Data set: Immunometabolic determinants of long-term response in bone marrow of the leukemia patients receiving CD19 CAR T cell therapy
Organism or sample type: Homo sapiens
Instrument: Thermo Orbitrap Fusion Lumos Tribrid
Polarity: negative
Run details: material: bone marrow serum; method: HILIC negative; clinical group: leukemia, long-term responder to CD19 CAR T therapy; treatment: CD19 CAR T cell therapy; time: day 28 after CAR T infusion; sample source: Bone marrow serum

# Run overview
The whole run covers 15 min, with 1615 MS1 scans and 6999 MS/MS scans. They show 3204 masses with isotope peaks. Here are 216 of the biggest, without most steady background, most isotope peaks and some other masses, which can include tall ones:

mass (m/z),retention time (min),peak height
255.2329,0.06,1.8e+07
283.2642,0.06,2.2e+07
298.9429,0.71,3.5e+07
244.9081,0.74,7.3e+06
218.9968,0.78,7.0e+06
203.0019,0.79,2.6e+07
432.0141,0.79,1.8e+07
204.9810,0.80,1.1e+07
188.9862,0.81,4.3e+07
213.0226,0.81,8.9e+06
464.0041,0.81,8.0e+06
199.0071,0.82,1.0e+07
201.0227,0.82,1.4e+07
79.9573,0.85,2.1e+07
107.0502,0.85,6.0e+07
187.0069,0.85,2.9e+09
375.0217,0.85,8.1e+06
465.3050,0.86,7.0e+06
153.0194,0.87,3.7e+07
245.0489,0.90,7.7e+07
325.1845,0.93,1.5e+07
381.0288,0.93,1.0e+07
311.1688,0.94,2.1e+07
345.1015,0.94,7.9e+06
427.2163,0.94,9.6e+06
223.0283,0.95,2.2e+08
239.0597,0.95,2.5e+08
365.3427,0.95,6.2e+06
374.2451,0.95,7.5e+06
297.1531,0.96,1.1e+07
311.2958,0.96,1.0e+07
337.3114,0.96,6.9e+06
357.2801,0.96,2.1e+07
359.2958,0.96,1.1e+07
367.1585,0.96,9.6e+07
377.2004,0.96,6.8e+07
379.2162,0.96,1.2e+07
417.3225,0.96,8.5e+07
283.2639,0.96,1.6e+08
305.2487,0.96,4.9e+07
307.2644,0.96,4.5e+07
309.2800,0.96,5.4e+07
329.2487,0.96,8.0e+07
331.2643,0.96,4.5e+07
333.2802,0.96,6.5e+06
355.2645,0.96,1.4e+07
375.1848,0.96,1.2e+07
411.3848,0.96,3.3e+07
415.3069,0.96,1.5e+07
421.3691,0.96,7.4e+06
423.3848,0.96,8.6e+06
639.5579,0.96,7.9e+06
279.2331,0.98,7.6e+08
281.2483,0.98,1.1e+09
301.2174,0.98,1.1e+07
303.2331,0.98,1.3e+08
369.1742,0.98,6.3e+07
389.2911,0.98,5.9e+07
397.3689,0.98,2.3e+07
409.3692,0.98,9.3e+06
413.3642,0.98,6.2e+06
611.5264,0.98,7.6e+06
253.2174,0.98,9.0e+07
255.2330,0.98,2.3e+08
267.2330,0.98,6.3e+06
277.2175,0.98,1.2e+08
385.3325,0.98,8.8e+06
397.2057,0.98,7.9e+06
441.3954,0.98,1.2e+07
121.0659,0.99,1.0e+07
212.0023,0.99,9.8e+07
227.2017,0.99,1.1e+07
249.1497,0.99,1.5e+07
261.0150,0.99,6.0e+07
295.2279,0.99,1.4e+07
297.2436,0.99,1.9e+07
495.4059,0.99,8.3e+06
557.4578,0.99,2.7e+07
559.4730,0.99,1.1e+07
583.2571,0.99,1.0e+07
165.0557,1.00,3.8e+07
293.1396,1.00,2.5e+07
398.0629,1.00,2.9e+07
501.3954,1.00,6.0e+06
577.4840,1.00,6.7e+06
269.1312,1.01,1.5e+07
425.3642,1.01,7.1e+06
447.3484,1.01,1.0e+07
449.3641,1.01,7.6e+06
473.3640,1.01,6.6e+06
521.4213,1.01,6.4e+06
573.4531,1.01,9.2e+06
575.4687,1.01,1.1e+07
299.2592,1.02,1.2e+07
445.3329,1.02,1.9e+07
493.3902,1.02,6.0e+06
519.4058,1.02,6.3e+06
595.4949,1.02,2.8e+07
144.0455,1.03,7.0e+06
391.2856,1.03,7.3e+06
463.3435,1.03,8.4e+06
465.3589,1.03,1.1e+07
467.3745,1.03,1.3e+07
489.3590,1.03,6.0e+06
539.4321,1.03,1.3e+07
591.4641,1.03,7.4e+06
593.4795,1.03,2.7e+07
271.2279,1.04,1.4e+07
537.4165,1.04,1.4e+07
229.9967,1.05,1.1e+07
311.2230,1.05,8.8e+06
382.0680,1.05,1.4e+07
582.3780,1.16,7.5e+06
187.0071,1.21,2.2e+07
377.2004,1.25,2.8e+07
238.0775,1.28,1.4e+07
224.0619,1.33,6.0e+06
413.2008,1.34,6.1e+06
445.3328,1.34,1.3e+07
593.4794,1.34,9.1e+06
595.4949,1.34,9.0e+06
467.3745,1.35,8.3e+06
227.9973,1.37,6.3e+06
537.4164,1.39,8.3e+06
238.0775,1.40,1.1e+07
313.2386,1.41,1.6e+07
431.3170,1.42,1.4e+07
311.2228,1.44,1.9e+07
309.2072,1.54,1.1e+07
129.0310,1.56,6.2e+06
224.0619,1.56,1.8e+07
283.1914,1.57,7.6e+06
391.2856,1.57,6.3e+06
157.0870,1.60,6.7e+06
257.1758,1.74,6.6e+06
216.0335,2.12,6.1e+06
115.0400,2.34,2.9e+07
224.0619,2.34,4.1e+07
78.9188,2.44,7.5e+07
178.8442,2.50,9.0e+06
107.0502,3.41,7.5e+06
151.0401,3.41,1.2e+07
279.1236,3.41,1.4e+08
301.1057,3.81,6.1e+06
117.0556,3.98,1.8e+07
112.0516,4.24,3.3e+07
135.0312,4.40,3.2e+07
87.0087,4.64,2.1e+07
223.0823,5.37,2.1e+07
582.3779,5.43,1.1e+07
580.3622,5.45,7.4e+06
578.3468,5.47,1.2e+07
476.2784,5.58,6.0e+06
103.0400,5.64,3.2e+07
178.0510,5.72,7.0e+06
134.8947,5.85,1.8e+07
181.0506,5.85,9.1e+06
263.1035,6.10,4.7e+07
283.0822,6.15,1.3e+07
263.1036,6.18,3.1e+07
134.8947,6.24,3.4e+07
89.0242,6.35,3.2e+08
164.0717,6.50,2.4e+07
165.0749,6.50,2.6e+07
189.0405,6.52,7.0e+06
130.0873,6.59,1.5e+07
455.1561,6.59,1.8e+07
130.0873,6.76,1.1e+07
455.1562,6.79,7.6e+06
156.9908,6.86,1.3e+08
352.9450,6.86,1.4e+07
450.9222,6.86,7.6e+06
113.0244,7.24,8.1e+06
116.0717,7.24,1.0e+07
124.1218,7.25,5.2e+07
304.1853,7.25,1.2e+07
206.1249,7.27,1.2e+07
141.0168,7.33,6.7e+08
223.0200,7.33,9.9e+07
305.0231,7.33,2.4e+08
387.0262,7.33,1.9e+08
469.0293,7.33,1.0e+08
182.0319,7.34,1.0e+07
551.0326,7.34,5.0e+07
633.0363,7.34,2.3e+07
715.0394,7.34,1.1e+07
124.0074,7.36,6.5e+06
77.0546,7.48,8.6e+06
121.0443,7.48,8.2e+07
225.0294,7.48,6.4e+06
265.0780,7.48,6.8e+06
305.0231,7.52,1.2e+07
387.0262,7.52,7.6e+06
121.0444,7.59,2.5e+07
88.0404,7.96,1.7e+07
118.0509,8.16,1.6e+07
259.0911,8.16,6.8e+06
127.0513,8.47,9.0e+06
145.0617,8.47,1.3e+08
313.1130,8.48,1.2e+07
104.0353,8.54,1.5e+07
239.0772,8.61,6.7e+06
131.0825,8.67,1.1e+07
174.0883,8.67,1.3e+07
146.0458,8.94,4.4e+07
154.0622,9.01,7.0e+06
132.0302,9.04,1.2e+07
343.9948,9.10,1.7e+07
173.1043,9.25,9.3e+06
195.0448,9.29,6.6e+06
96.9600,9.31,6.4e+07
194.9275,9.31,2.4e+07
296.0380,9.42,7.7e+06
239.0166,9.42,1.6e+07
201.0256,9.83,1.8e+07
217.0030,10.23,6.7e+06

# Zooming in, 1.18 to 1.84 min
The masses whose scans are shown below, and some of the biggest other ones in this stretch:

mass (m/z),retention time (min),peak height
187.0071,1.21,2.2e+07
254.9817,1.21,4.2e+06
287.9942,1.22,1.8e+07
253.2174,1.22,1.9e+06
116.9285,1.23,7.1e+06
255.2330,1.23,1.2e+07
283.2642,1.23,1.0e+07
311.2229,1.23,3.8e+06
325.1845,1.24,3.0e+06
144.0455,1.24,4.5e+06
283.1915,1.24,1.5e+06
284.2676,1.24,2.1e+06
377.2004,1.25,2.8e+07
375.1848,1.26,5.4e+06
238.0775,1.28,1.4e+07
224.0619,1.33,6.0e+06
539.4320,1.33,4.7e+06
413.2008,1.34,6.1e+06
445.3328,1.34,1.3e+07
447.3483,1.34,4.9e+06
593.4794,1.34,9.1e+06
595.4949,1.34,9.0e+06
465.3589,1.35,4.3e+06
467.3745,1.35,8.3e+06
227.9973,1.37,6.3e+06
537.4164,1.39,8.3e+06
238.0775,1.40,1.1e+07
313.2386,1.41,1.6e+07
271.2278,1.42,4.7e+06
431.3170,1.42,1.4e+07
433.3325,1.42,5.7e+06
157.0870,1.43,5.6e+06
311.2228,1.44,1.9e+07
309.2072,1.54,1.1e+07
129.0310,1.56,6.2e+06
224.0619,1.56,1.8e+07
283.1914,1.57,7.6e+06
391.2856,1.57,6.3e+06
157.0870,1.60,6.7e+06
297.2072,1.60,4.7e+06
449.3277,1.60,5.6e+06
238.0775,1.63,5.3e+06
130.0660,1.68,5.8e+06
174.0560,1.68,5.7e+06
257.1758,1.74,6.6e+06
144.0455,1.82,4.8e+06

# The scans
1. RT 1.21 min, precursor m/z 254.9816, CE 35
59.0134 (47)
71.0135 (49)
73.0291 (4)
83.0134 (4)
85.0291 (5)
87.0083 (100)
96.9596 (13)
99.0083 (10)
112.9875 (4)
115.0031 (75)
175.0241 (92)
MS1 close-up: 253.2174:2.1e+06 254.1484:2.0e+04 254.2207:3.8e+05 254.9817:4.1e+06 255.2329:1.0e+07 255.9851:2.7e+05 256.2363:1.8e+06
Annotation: Ion C6H7O9S-, likely [M-H]- of C6H8O9S; structure open. (p = 0.97).
Structure candidates for C6H8O9S [M-H]-, most likely first: ascorbic acid 2-sulfate, O=C1OC(C(O)CO)C(O)=C1OS(=O)(=O)O, p=43% | Ascorbic acid 3-sulfate, O=C1OC(C(O)CO)C(OS(=O)(=O)O)=C1O, p=20% | something else, p=37%
Fragment ions: 175.0241 = C6H7O6- loss of SO3 | 115.0031 = C4H3O4- | 112.9875 = C4HO4- | 99.0083 = C4H3O3- | 96.9596 = HO4S- | 87.0083 = C3H3O3- | 85.0291 = C4H5O2- | 83.0134 = C4H3O2- | 73.0291 = C3H5O2- | 71.0135 = C3H3O2- | 59.0134 = C2H3O2-

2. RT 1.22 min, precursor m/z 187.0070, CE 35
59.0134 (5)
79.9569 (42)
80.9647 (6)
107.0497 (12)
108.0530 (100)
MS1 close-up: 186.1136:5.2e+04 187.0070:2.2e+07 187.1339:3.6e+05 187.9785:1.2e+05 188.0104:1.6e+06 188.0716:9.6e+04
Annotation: The ion is C7H7O4S-. Much of the strong signal is not assigned to this ion.

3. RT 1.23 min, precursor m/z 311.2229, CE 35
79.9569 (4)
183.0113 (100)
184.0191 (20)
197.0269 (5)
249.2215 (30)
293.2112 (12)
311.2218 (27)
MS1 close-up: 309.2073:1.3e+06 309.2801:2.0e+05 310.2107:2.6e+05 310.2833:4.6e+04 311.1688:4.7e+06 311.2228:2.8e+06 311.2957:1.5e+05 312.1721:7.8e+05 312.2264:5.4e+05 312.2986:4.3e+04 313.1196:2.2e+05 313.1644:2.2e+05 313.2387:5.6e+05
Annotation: The ion is C18H31O4-. The spectrum may be mixed.

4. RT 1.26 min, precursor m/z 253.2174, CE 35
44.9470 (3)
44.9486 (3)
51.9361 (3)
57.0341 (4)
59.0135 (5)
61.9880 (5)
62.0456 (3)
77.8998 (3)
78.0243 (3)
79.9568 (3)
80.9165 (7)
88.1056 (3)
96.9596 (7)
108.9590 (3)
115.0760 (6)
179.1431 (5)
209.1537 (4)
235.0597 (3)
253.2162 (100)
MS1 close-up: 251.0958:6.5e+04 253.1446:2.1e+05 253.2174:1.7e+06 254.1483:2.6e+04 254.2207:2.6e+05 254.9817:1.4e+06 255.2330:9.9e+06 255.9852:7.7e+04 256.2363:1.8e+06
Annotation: Ion formula probably C16H29O2-.

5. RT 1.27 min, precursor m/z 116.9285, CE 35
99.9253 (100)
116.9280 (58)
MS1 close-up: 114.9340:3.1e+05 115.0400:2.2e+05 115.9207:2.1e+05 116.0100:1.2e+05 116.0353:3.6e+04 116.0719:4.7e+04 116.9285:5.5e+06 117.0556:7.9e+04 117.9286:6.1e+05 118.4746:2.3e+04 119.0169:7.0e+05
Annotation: Reads as inorganic or metal-containing ion. A better scan would help confirm this. (p = 0.78)

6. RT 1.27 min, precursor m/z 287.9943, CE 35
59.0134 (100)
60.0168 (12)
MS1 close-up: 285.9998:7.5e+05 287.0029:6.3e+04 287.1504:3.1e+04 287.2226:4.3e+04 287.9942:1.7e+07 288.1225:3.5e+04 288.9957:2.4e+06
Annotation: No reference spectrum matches. Tentative formulas, best first: C8H8N3O5P2-, score 0.43. By mass alone: 59.0134 C2H3O2-.

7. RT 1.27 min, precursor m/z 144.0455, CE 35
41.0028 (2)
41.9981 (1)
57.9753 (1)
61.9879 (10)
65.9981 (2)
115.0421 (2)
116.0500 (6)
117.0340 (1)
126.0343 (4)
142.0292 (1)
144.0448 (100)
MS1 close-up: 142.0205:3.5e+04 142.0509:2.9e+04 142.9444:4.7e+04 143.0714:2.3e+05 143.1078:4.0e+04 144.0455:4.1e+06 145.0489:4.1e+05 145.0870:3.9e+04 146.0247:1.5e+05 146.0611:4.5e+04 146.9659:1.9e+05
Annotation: The ion is C9H6NO-. (p = 0.99).
Fragment ions: 144.0448 = precursor | 117.0340 = C8H5O- loss of HCN | 116.0500 = C8H6N- loss of CO | 115.0421 = C8H5N-• | 65.9981 = C3NO- loss of C6H6 | 41.9981 = CNO- | 41.0028 = C2HO-

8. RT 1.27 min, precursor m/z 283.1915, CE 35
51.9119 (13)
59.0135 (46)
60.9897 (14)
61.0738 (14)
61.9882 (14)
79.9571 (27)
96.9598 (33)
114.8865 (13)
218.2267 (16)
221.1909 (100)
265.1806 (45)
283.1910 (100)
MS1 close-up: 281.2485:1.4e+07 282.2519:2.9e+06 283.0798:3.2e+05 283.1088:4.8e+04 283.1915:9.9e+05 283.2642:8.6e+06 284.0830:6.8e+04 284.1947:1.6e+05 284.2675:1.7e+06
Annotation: The ion is C16H27O4-. The spectrum may be mixed.

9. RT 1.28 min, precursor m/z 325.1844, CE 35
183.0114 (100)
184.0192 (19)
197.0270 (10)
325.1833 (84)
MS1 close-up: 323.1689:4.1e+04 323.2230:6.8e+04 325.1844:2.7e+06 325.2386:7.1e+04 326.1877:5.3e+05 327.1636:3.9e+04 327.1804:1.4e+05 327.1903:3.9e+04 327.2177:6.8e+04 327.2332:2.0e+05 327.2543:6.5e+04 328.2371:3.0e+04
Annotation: [M-H]- of C18H30O3S; a weak lead is 4-dodecan-6-ylbenzenesulfonic acid, CCCCCCC(CCCCC)c1ccc(S(=O)(=O)O)cc1 or something close to it. (p = 0.52). Class: Benzene and substituted derivatives.
Fragment ions: 325.1833 = precursor | 197.0270 = C9H9O3S- | 184.0192 = C8H8O3S-• | 183.0114 = C8H7O3S-

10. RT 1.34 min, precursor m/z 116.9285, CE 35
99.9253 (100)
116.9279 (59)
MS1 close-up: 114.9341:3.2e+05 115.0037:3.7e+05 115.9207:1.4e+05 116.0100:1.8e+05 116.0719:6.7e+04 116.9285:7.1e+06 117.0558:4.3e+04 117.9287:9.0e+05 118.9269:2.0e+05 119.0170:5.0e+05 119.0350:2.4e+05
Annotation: Reads as inorganic or metal-containing ion. A better scan would help confirm this. (p = 0.78)

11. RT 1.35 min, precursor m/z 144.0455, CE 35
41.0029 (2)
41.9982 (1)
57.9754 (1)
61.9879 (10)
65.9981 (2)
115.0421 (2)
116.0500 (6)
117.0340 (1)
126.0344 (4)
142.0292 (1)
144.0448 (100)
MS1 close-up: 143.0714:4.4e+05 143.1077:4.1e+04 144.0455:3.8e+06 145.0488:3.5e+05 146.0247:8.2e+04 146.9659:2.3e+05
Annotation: The ion is C9H6NO-. (p = 1.00).
Fragment ions: 144.0448 = precursor | 117.0340 = C8H5O- loss of HCN | 116.0500 = C8H6N- loss of CO | 115.0421 = C8H5N-• | 65.9981 = C3NO- loss of C6H6 | 41.9982 = CNO- | 41.0029 = C2HO-

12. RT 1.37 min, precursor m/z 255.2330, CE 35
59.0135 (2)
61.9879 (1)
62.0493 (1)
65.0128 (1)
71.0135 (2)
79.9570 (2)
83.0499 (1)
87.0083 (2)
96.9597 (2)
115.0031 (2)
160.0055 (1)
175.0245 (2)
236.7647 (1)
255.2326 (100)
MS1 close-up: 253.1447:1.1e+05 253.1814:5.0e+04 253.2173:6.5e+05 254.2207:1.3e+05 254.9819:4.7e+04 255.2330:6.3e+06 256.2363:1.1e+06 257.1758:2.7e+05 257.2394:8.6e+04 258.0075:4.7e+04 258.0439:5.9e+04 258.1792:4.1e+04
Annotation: The ion is C16H31O2-.

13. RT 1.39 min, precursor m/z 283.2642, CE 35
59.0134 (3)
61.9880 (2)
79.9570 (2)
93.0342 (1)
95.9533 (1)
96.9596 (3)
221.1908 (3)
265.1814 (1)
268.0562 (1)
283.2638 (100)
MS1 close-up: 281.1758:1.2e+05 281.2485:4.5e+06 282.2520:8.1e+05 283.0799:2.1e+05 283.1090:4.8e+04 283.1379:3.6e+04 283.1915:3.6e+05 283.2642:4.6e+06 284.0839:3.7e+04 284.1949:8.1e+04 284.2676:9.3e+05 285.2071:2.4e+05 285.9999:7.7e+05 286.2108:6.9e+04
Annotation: The ion is C18H35O2-.

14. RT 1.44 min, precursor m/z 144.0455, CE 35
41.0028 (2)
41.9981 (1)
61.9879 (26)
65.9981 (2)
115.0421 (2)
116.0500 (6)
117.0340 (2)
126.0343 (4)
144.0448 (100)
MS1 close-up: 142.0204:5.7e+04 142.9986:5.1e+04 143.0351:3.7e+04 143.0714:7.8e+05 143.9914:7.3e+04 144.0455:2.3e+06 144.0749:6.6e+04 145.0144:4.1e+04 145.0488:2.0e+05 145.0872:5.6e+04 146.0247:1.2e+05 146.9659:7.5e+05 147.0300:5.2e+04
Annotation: The ion is C9H6NO-.

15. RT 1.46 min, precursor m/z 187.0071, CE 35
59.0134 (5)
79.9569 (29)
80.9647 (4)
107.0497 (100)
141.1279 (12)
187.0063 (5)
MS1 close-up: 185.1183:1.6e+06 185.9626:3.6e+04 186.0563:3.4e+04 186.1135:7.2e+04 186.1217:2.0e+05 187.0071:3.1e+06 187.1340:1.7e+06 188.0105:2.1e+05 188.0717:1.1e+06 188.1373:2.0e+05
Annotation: Ion C7H7O4S-, likely [M-H]- of C7H8O4S; structure open. (p = 0.99). Class: Organic sulfuric acids and derivatives.
Structure candidates for C7H8O4S [M-H]-, most likely first: p-Cresol sulfate, Cc1ccc(OS(=O)(=O)O)cc1, p=47% | o-cresol sulfate, Cc1ccccc1OS(=O)(=O)O, p=5% | something else, p=48%
Fragment ions: 187.0063 = precursor | 107.0497 = C7H7O- loss of SO3 | 80.9647 = HO3S- | 59.0134 = C2H3O2-

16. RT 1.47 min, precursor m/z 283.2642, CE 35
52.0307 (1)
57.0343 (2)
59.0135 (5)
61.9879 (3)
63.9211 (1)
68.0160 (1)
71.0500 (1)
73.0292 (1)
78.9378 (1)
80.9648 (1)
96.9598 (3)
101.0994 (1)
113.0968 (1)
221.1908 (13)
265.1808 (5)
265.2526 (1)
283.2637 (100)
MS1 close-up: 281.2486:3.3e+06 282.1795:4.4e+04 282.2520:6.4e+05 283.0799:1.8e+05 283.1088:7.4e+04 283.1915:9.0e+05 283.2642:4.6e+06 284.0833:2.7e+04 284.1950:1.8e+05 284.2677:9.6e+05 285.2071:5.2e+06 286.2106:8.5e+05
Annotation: The ion is C18H35O2-. (p = 0.99).
Fragment ions: 283.2637 = precursor | 265.2526 = C18H33O- loss of H2O | 221.1908 = C15H25O- | 113.0968 = C7H13O- | 73.0292 = C3H5O2- | 71.0500 = C4H7O- | 59.0135 = C2H3O2- | 57.0343 = C3H5O-

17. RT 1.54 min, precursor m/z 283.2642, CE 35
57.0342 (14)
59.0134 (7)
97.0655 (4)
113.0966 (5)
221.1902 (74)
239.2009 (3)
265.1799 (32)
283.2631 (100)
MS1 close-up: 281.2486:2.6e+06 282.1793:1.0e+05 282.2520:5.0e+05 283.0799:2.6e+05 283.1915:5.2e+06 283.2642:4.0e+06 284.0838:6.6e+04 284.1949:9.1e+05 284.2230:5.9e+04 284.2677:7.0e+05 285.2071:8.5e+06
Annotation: Ion C18H35O2-, likely [M-H]- of C18H36O2; structure open. (p = 0.74) The spectrum may be mixed.
Fragment ions: 283.2631 = precursor | 239.2009 = C15H27O2- loss of C3H8 | 221.1902 = C15H25O- | 113.0966 = C7H13O- | 97.0655 = C6H9O- | 59.0134 = C2H3O2- | 57.0342 = C3H5O-

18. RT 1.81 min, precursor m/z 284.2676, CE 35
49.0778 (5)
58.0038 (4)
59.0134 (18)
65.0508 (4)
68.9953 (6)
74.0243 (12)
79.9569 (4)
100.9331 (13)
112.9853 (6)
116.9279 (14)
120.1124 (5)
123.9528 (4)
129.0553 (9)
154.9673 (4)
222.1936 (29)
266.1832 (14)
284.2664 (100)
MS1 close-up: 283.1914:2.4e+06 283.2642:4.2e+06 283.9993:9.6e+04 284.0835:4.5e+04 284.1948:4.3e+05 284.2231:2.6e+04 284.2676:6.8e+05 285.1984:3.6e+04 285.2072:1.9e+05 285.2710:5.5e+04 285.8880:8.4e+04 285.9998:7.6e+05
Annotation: The ion is C18H35O2-. What was isolated is the M+1 isotope of that ion.

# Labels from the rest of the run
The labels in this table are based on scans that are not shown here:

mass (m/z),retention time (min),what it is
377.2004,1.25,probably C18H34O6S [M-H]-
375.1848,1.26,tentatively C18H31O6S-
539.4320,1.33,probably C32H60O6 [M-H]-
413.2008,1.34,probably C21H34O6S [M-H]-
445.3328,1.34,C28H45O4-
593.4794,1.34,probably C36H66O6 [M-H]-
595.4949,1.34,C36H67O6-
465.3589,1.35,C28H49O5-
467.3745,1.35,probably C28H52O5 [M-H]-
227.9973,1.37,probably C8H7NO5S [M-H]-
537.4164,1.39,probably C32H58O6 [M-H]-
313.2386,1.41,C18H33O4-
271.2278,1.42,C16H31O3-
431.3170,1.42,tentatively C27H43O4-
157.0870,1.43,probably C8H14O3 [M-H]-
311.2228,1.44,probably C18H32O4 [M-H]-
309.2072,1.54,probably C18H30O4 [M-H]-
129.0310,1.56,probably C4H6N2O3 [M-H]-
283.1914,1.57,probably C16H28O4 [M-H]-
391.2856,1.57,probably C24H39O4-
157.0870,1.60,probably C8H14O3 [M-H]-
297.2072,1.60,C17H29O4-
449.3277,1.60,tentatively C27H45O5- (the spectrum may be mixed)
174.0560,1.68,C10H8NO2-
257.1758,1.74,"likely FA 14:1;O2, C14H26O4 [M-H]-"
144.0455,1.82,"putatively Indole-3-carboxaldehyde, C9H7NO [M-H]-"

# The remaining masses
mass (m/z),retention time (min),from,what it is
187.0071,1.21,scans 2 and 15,probably C7H8O4S [M-H]-
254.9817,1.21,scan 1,probably C6H8O9S [M-H]-
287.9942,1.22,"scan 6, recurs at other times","unassigned (perhaps background, or a peak's tail)"
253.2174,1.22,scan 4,tentatively C16H29O2-
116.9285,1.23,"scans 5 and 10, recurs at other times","probably an inorganic or metal-containing ion (perhaps background, or a peak's tail)"
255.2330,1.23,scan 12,probably C16H31O2-
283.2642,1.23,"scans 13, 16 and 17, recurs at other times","probably C18H36O2 [M-H]- (the spectrum may be mixed) (perhaps background, or a peak's tail)"
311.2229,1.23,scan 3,probably C18H31O4- (the spectrum may be mixed)
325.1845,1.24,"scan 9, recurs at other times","tentatively 4-dodecan-6-ylbenzenesulfonic acid or an isomer, C18H30O3S [M-H]-, usually a lab contaminant (perhaps background, or a peak's tail)"
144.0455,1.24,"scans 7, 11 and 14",C9H6NO-
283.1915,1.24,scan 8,probably C16H27O4- (the spectrum may be mixed)
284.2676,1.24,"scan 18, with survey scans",probably an isotope peak of 283.2642
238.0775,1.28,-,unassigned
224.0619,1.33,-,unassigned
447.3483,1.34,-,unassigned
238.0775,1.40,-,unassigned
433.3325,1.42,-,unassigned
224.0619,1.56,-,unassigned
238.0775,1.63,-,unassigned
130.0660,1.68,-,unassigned